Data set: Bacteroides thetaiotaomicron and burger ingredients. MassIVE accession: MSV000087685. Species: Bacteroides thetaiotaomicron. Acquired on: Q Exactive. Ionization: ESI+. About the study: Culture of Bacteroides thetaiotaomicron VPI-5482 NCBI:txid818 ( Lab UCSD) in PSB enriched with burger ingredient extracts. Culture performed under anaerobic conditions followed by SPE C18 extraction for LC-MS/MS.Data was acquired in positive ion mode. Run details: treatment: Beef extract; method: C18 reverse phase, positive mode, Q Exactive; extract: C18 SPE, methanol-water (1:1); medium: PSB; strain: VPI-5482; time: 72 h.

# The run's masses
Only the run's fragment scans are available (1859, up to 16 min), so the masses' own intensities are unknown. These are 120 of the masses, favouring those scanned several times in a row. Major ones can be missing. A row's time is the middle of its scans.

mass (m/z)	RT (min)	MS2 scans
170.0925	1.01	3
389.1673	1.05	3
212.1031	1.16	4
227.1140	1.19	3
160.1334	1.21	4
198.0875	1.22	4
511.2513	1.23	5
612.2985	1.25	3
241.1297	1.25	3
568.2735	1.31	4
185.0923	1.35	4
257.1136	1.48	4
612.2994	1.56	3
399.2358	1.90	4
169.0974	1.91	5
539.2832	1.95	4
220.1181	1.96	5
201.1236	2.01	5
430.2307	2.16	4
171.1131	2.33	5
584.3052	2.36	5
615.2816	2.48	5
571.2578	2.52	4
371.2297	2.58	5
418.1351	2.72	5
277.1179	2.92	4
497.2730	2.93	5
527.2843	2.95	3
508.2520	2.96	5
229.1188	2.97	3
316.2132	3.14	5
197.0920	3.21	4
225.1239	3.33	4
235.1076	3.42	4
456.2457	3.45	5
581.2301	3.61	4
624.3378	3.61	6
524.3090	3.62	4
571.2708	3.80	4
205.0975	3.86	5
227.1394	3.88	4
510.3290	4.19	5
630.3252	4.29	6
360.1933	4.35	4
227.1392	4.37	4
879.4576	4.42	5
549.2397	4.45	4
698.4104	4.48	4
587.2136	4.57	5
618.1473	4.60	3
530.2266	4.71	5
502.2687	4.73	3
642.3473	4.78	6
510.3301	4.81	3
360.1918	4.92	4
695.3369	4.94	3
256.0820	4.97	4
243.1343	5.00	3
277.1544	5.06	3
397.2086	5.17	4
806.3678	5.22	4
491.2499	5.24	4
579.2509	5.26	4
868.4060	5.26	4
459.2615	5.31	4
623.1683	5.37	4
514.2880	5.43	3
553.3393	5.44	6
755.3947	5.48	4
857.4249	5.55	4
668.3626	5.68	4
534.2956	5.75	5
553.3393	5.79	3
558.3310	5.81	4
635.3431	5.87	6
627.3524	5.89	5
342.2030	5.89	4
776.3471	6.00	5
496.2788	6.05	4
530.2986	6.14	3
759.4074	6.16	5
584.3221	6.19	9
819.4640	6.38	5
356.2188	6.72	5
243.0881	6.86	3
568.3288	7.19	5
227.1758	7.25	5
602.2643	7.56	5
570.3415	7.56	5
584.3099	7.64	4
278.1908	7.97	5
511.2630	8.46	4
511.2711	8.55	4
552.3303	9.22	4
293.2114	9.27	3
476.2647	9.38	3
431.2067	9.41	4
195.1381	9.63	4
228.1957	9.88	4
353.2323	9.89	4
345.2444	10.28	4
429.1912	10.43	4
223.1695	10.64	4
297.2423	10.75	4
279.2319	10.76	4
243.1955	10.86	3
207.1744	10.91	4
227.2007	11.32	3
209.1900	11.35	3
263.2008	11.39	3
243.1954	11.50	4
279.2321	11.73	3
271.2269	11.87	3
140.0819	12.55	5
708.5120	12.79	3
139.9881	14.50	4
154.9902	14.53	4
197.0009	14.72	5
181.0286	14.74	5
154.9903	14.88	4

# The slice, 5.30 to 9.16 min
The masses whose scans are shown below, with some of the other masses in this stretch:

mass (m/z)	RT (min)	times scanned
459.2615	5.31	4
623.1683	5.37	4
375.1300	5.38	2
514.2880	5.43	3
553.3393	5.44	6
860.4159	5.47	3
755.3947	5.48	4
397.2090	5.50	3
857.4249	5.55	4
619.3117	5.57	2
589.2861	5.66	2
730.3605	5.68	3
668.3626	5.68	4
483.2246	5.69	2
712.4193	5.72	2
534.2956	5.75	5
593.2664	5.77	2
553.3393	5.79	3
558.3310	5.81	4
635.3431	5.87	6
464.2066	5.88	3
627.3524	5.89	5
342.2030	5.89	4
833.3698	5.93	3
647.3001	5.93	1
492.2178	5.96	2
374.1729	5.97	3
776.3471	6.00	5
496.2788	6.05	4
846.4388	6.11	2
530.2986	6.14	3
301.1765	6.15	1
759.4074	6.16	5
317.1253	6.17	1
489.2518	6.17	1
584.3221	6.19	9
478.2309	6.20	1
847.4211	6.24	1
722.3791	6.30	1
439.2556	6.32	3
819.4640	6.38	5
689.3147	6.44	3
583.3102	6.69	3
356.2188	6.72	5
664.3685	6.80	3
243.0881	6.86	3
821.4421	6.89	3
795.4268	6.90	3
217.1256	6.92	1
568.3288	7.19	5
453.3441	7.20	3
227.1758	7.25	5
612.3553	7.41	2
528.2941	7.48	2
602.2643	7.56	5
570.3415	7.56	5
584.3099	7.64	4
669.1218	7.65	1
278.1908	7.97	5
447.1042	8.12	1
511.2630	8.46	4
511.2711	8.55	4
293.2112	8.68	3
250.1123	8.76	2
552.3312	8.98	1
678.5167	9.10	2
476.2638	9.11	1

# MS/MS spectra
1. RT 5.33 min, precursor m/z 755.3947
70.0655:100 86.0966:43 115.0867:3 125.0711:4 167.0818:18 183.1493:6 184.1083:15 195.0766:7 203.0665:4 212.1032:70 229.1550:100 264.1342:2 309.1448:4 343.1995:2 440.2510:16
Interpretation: C33H55N8O12+; most likely C33H54N8O12 as [M+H]+. No structure assigned.
Fragment ions:
- m/z 70.0655 C4H8N+
- m/z 86.0966 C5H12N+
- m/z 125.0711 C6H9N2O+
- m/z 167.0818 C8H11N2O2+
- m/z 183.1493 C10H19N2O+
- m/z 184.1083 C8H14N3O2+
- m/z 195.0766 C9H11N2O3+
- m/z 212.1032 C9H14N3O3+
- m/z 229.1550 C11H21N2O3+
Candidates for C33H54N8O12 [M+H]+, with the chance of each:
- CCC(C)C(NC(=O)C1CCCN1C(=O)C(CC(N)=O)NC(=O)C1CCCN1C(=O)C(NC(=O)C(CC(=O)O)NC(=O)C(N)CO)C(C)CC)C(=O)O (in silico): 0.10
- other: 0.90

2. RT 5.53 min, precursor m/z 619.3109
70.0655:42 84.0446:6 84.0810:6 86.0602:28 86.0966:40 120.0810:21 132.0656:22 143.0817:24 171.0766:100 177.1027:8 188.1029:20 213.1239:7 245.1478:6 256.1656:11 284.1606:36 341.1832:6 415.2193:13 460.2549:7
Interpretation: C29H43N6O9+; most likely C29H42N6O9 as [M+H]+. No structure assigned.
Fragment ions:
- m/z 70.0655 C4H8N+
- m/z 84.0446 C4H6NO+
- m/z 84.0810 C5H10N+
- m/z 86.0602 C4H8NO+
- m/z 86.0966 C5H12N+
- m/z 120.0810 C8H10N+
- m/z 132.0656 C5H10NO3+
- m/z 143.0817 C6H11N2O2+
- m/z 171.0766 C7H11N2O3+
- m/z 177.1027 C10H13N2O+
- m/z 188.1029 C7H14N3O3+
- m/z 213.1239 C10H17N2O3+
- m/z 256.1656 C12H22N3O3+
- m/z 284.1606 C13H22N3O4+
- m/z 341.1832 C15H25N4O5+
- m/z 415.2193 C18H31N4O7+
Candidates for C29H42N6O9 [M+H]+, with the chance of each:
- CC(C)CC(NC(=O)CNC(=O)C1CC(O)CN1C(=O)C(Cc1ccccc1)NC(=O)CN)C(=O)N1CC(O)CC1C(=O)O (in silico): 0.12
- CCC(C)C(NC(=O)CNC(=O)C1CC(O)CN1C(=O)C(Cc1ccccc1)NC(=O)CN)C(=O)N1CC(O)CC1C(=O)O (in silico): 0.03
- other: 0.85

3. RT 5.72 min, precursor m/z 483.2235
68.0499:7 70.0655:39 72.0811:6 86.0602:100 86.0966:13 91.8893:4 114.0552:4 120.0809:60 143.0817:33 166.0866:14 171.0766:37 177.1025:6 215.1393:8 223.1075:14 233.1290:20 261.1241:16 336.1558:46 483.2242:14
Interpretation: C25H31N4O6+; most likely C25H30N4O6 as [M+H]+. No structure assigned.
Fragment ions:
- m/z 68.0499 C4H6N+
- m/z 70.0655 C4H8N+
- m/z 72.0811 C4H10N+
- m/z 86.0602 C4H8NO+
- m/z 86.0966 C5H12N+
- m/z 120.0809 C8H10N+
- m/z 143.0817 C6H11N2O2+
- m/z 166.0866 C9H12NO2+
- m/z 171.0766 C7H11N2O3+
- m/z 177.1025 C10H13N2O+
- m/z 215.1393 C10H19N2O3+
- m/z 223.1075 C11H15N2O3+
- m/z 233.1290 C13H17N2O2+
- m/z 261.1241 C14H17N2O3+
- m/z 336.1558 C16H22N3O5+ loss of C9H9NO
- m/z 483.2242 precursor
Candidates for C25H30N4O6 [M+H]+, with the chance of each:
- NC(Cc1ccccc1)C(=O)N1CC(O)CC1C(=O)NCC(=O)NC(Cc1ccccc1)C(=O)O (in silico): 0.21
- other: 0.79

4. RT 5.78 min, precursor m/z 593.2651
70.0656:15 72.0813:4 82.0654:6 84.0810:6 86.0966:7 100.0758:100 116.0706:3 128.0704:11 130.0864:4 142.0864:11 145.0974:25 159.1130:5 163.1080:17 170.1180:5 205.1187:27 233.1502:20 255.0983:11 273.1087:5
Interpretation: Ion formula C24H41N4O13+; adduct and structure open.
Fragment ions:
- m/z 70.0656 C4H8N+
- m/z 82.0654 C5H8N+
- m/z 84.0810 C5H10N+
- m/z 86.0966 C5H12N+
- m/z 100.0758 C5H10NO+
- m/z 128.0704 C6H10NO2+
- m/z 142.0864 C7H12NO2+
- m/z 145.0974 C6H13N2O2+
- m/z 159.1130 C7H15N2O2+
- m/z 163.1080 C6H15N2O3+
- m/z 170.1180 C9H16NO2+
- m/z 205.1187 C8H17N2O4+
- m/z 233.1502 C10H21N2O4+
- m/z 255.0983 C11H15N2O5+
- m/z 273.1087 C11H17N2O6+

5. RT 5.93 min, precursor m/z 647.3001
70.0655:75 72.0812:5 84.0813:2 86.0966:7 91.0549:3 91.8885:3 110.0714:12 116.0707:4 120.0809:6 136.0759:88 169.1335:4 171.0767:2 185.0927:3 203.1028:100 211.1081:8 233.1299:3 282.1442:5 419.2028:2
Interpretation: Ion formula C30H43N6O10+; adduct and structure open. Class: Polypeptides.
Fragment ions:
- m/z 70.0655 C4H8N+
- m/z 72.0812 C4H10N+
- m/z 86.0966 C5H12N+
- m/z 110.0714 C5H8N3+
- m/z 120.0809 C8H10N+
- m/z 136.0759 C8H10NO+
- m/z 169.1335 C9H17N2O+
- m/z 203.1028 C8H15N2O4+
- m/z 211.1081 C10H15N2O3+
- m/z 282.1442 C13H20N3O4+

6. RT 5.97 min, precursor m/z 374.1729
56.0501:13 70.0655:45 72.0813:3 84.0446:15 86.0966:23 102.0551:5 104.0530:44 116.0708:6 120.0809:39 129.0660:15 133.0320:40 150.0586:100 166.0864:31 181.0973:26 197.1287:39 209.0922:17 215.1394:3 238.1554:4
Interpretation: Ion formula C16H28N3O5S+; adduct and structure open.
Fragment ions:
- m/z 56.0501 C3H6N+
- m/z 70.0655 C4H8N+
- m/z 84.0446 C4H6NO+
- m/z 86.0966 C5H12N+
- m/z 102.0551 C4H8NO2+
- m/z 104.0530 C4H10NS+
- m/z 116.0708 C5H10NO2+
- m/z 120.0809 C8H10N+
- m/z 129.0660 C5H9N2O2+
- m/z 133.0320 C5H9O2S+
- m/z 150.0586 C5H12NO2S+
- m/z 166.0864 C9H12NO2+
- m/z 181.0973 C9H13N2O2+ loss of C7H15NO3S
- m/z 197.1287 C10H17N2O2+ loss of C6H11NO3S
- m/z 209.0922 C10H13N2O3+ loss of C6H15NO2S
- m/z 238.1554 C12H20N3O2+ loss of C4H8O3S

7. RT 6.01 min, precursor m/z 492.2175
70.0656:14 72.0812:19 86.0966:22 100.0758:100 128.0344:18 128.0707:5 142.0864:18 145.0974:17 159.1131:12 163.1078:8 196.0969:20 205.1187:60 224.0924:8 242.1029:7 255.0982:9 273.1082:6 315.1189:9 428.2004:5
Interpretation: C20H34N3O11+; most likely C20H33N3O11 as [M+H]+. No structure assigned.
Fragment ions:
- m/z 70.0656 C4H8N+
- m/z 72.0812 C4H10N+
- m/z 86.0966 C5H12N+
- m/z 100.0758 C5H10NO+
- m/z 128.0344 C5H6NO3+
- m/z 128.0707 C6H10NO2+
- m/z 142.0864 C7H12NO2+
- m/z 145.0974 C6H13N2O2+
- m/z 159.1131 C7H15N2O2+
- m/z 163.1078 C6H15N2O3+
- m/z 196.0969 C10H14NO3+
- m/z 205.1187 C8H17N2O4+
- m/z 224.0924 C11H14NO4+
- m/z 242.1029 C11H16NO5+
- m/z 255.0982 C11H15N2O5+
- m/z 273.1082 C11H17N2O6+
- m/z 315.1189 C13H19N2O7+ loss of C7H15NO4
Candidates for C20H33N3O11 [M+H]+, with the chance of each:
- CC(=O)N(O)CCCCC(NC(=O)CC(O)(CC(=O)NC(CC(C)C)C(=O)O)C(=O)O)C(=O)O (in silico): 0.06
- CC(=O)N(O)CCCCC(NC(=O)CC(O)(CC(=O)O)C(=O)NC(CC(C)C)C(=O)O)C(=O)O (in silico): 0.04
- other: 0.90

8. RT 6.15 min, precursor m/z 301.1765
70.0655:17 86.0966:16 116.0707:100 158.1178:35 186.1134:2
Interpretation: C14H25N2O5+; most likely C14H24N2O5 as [M+H]+. No structure assigned. Class: Carboxylic acids and derivatives.
Fragment ions:
- m/z 70.0655 C4H8N+
- m/z 86.0966 C5H12N+
- m/z 116.0707 C5H10NO2+ loss of C9H15NO3
- m/z 158.1178 C8H16NO2+ loss of C6H9NO3
Candidates for C14H24N2O5 [M+H]+, with the chance of each:
- CCC(C)C(NC(=O)C(C)O)C(=O)N1CCCC1C(=O)O (in silico): 0.14
- other: 0.86

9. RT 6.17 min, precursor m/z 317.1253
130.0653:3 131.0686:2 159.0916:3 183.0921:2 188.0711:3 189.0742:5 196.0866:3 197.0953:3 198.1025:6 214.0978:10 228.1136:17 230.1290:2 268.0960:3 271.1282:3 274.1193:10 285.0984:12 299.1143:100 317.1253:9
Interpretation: C15H17N4O4+; most likely C15H16N4O4 as [M+H]+. No structure assigned. Class: Pteridines and derivatives.
Fragment ions:
- m/z 198.1025 C12H12N3+ loss of C3H5NO4
- m/z 214.0978 C12H12N3O+ loss of C3H5NO3
- m/z 228.1136 C13H14N3O+ loss of C2H3NO3
- m/z 274.1193 C14H16N3O3+ loss of HNCO
- m/z 285.0984 C14H13N4O3+ loss of CH4O
- m/z 299.1143 C15H15N4O3+ loss of H2O
- m/z 317.1253 precursor

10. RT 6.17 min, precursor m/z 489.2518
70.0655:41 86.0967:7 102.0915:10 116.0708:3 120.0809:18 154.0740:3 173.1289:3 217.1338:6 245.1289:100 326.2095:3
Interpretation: Ion formula C28H33N4O4+; adduct and structure open. Class: Carboxylic acids and derivatives.
Fragment ions:
- m/z 70.0655 C4H8N+
- m/z 86.0967 C5H12N+
- m/z 102.0915 C5H12NO+
- m/z 120.0809 C8H10N+
- m/z 217.1338 C13H17N2O+
- m/z 245.1289 C14H17N2O2+

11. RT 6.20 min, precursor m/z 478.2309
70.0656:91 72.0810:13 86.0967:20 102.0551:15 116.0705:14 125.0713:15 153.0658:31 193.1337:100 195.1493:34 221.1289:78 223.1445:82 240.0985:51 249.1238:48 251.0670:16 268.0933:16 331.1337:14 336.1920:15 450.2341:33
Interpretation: Low-mass fragments fit 125.0713 C6H9N2O+, 116.0705 C5H10NO2+, 102.0551 C4H8NO2+, 86.0967 C5H12N+, 72.0810 C4H10N+, 70.0656 C4H8N+. Commonly read as 86.0967 (leucine or isoleucine immonium), 70.0656 (proline immonium), though other structures fit. Formula: undetermined. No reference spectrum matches.

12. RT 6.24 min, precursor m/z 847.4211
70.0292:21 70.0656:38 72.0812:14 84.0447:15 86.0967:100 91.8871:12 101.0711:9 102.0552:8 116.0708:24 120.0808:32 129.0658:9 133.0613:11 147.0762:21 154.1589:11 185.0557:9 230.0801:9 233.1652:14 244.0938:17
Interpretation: Best ion formula, uncertain: C39H59N8O13+.
Fragment ions:
- m/z 70.0292 C3H4NO+
- m/z 70.0656 C4H8N+
- m/z 72.0812 C4H10N+
- m/z 84.0447 C4H6NO+
- m/z 86.0967 C5H12N+
- m/z 101.0711 C4H9N2O+
- m/z 102.0552 C4H8NO2+
- m/z 116.0708 C5H10NO2+
- m/z 120.0808 C8H10N+
- m/z 129.0658 C5H9N2O2+
- m/z 133.0613 C4H9N2O3+
- m/z 147.0762 C5H11N2O3+
- m/z 154.1589 C10H20N+
- m/z 185.0557 C7H9N2O4+
- m/z 233.1652 C14H21N2O+

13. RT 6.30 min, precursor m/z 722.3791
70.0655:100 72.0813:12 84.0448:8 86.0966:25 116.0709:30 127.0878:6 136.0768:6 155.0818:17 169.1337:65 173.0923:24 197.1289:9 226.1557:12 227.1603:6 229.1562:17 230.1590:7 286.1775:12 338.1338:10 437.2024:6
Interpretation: Low-mass fragments fit 173.0923 C7H13N2O3+, 155.0818 C7H11N2O2+, 116.0709 C5H10NO2+, 86.0966 C5H12N+, 84.0448 C4H6NO+, 72.0813 C4H10N+, 70.0655 C4H8N+. Commonly read as 86.0966 (leucine or isoleucine immonium), 70.0655 (proline immonium), though other structures fit. Formula: undetermined. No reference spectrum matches.

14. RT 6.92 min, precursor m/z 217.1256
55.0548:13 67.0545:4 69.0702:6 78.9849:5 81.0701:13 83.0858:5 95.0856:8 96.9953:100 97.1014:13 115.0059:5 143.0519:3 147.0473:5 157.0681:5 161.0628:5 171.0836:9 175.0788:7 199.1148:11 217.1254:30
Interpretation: Best ion formula, uncertain: C11H21O2S+. Some main peaks are unassigned, so the spectrum may be mixed.

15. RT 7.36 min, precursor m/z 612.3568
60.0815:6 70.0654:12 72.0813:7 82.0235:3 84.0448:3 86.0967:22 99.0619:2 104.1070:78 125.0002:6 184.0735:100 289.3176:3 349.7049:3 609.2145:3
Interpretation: Low-mass fragments fit 104.1070 C5H14NO+, 86.0967 C5H12N+, 72.0813 C4H10N+, 70.0654 C4H8N+, 60.0815 C3H10N+. Commonly read as 104.1070 (choline), though other structures fit. Tentative formulas, best first: C32H54NO8S+, score 0.23. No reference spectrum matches.

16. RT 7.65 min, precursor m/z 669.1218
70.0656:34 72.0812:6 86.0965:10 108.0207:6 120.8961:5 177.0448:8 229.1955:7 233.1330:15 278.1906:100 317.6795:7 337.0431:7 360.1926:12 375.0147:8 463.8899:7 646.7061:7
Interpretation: Low-mass fragments fit 86.0965 C5H12N+, 72.0812 C4H10N+, 70.0656 C4H8N+. Commonly read as 70.0656 (proline immonium), though other structures fit. Formula: undetermined. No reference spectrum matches.

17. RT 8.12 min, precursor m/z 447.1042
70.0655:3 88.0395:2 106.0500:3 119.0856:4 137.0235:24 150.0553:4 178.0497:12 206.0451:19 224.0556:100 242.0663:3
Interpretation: Best ion formula, uncertain: C20H19N2O10+.
Fragment ions:
- m/z 119.0856 C9H11+
- m/z 137.0235 C7H5O3+
- m/z 178.0497 C9H8NO3+
- m/z 206.0451 C10H8NO4+
- m/z 224.0556 C10H10NO5+

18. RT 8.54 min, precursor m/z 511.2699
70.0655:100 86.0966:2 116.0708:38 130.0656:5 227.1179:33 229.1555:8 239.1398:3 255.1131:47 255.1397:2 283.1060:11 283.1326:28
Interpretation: Low-mass fragments fit 130.0656 C9H8N+, 116.0708 C5H10NO2+, 70.0655 C4H8N+. Commonly read as 70.0655 (proline immonium), though other structures fit. Formula: undetermined. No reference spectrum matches.

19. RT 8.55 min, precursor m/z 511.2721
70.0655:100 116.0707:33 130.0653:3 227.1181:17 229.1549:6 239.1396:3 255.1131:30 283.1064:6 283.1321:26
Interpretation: Low-mass fragments fit 116.0707 C5H10NO2+, 70.0655 C4H8N+. Commonly read as 70.0655 (proline immonium), though other structures fit. Formula: undetermined. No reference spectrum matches.

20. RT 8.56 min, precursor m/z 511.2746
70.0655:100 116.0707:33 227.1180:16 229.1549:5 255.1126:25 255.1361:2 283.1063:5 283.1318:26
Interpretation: Low-mass fragments fit 116.0707 C5H10NO2+, 70.0655 C4H8N+. Commonly read as 70.0655 (proline immonium), though other structures fit. Formula: undetermined. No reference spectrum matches.

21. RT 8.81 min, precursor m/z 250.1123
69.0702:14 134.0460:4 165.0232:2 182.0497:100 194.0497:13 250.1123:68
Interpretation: Tentatively N-(3-methylbut-2-enyl)-2-methylsulfanyl-7H-purin-6-amine, CSc1nc(NCC=C(C)C)c2[nH]cnc2n1 (C11H15N5S, [M+H]+).
Fragment ions:
- m/z 69.0702 C5H9+ loss of C6H7N5S
- m/z 182.0497 C6H8N5S+ loss of C5H8
- m/z 194.0497 C7H8N5S+ loss of C4H8
- m/z 250.1123 precursor
Candidates for C11H15N5S [M+H]+, with the chance of each:
- N-(3-methylbut-2-enyl)-2-methylsulfanyl-7H-purin-6-amine, CSc1nc(NCC=C(C)C)c2[nH]cnc2n1: 0.62
- other: 0.38

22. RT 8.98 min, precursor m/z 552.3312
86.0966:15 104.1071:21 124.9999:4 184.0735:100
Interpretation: A weak lead: LPC 18:2;O2, C26H50NO9P, [M+H]+.
Fragment ions:
- m/z 86.0966 C5H12N+
- m/z 104.1071 C5H14NO+
- m/z 184.0735 C5H15NO4P+

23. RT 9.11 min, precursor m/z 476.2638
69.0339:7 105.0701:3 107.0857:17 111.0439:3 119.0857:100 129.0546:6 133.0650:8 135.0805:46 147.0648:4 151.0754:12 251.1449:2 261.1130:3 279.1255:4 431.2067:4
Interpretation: Best ion formula, uncertain: C26H38NO7+.
Fragment ions:
- m/z 69.0339 C4H5O+
- m/z 107.0857 C8H11+
- m/z 119.0857 C9H11+
- m/z 129.0546 C6H9O3+
- m/z 133.0650 C9H9O+
- m/z 135.0805 C9H11O+
- m/z 151.0754 C9H11O2+

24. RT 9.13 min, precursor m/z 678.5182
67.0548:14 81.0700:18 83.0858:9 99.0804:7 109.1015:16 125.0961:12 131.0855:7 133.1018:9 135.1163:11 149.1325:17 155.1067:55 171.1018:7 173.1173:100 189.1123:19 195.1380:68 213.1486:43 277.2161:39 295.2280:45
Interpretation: C36H72NO10+; most likely C36H68O10 as [M+NH4]+. No structure assigned.
Fragment ions:
- m/z 67.0548 C5H7+
- m/z 81.0700 C6H9+
- m/z 83.0858 C6H11+
- m/z 99.0804 C6H11O+
- m/z 109.1015 C8H13+
- m/z 125.0961 C8H13O+
- m/z 131.0855 C10H11+
- m/z 133.1018 C10H13+
- m/z 135.1163 C10H15+
- m/z 149.1325 C11H17+
- m/z 155.1067 C9H15O2+
- m/z 171.1018 C9H15O3+
- m/z 173.1173 C9H17O3+
- m/z 189.1123 C9H17O4+
- m/z 195.1380 C12H19O2+
- m/z 213.1486 C12H21O3+
- m/z 277.2161 C18H29O2+
- m/z 295.2280 C18H31O3+

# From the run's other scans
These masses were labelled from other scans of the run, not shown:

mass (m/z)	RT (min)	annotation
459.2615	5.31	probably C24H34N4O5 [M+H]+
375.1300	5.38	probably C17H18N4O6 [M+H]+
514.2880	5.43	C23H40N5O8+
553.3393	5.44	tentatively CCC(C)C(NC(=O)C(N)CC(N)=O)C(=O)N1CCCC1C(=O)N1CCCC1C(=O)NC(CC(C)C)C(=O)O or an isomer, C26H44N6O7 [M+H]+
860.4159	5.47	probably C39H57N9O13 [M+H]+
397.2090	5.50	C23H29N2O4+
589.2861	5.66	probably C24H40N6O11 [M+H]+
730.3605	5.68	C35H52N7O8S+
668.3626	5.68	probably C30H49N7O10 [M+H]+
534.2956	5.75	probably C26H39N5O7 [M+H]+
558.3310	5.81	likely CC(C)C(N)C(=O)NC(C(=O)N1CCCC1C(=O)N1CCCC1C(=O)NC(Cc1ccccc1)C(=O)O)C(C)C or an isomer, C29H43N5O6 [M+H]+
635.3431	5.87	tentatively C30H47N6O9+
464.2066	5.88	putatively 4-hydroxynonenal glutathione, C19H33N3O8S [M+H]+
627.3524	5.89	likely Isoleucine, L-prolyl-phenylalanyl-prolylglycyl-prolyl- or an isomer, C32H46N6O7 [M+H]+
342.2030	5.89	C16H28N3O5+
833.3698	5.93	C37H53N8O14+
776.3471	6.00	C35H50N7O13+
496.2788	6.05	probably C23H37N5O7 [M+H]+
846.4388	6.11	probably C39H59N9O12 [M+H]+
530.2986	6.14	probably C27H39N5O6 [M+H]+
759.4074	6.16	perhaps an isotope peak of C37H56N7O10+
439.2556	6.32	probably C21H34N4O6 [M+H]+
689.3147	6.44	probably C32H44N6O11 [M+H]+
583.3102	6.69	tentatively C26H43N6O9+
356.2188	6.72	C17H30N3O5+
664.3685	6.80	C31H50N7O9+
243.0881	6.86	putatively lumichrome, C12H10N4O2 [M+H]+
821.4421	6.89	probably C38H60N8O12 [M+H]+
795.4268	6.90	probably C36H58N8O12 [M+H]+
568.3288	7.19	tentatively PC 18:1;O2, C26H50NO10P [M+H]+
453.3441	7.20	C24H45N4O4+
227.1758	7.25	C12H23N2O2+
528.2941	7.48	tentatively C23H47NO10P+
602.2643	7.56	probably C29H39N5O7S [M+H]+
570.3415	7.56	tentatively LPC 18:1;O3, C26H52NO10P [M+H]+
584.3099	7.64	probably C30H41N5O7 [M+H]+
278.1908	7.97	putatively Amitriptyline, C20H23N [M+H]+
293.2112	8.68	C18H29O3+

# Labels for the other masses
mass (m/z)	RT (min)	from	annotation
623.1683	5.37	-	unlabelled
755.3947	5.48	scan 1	probably C33H54N8O12 [M+H]+
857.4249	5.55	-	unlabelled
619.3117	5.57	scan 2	probably C29H42N6O9 [M+H]+
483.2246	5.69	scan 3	probably C25H30N4O6 [M+H]+
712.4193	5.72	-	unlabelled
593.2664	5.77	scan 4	C24H41N4O13+
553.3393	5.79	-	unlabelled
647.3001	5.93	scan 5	C30H43N6O10+
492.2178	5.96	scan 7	probably C20H33N3O11 [M+H]+
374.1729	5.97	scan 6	C16H28N3O5S+
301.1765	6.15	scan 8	probably C14H24N2O5 [M+H]+
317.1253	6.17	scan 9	probably C15H16N4O4 [M+H]+
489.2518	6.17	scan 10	C28H33N4O4+
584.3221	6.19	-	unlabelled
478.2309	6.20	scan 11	unlabelled
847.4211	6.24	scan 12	tentatively C39H59N8O13+
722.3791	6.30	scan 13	unlabelled
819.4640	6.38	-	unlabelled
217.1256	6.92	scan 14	tentatively C11H21O2S+ (the spectrum may be mixed)
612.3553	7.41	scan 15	unlabelled
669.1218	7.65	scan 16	unlabelled
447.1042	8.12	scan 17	tentatively C20H19N2O10+
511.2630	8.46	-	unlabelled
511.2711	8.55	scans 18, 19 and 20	unlabelled
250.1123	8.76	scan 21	tentatively N-(3-methylbut-2-enyl)-2-methylsulfanyl-7H-purin-6-amine, C11H15N5S [M+H]+
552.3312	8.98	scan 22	tentatively LPC 18:2;O2, C26H50NO9P [M+H]+
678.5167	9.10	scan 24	probably C36H68O10 [M+NH4]+
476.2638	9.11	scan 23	tentatively C26H38NO7+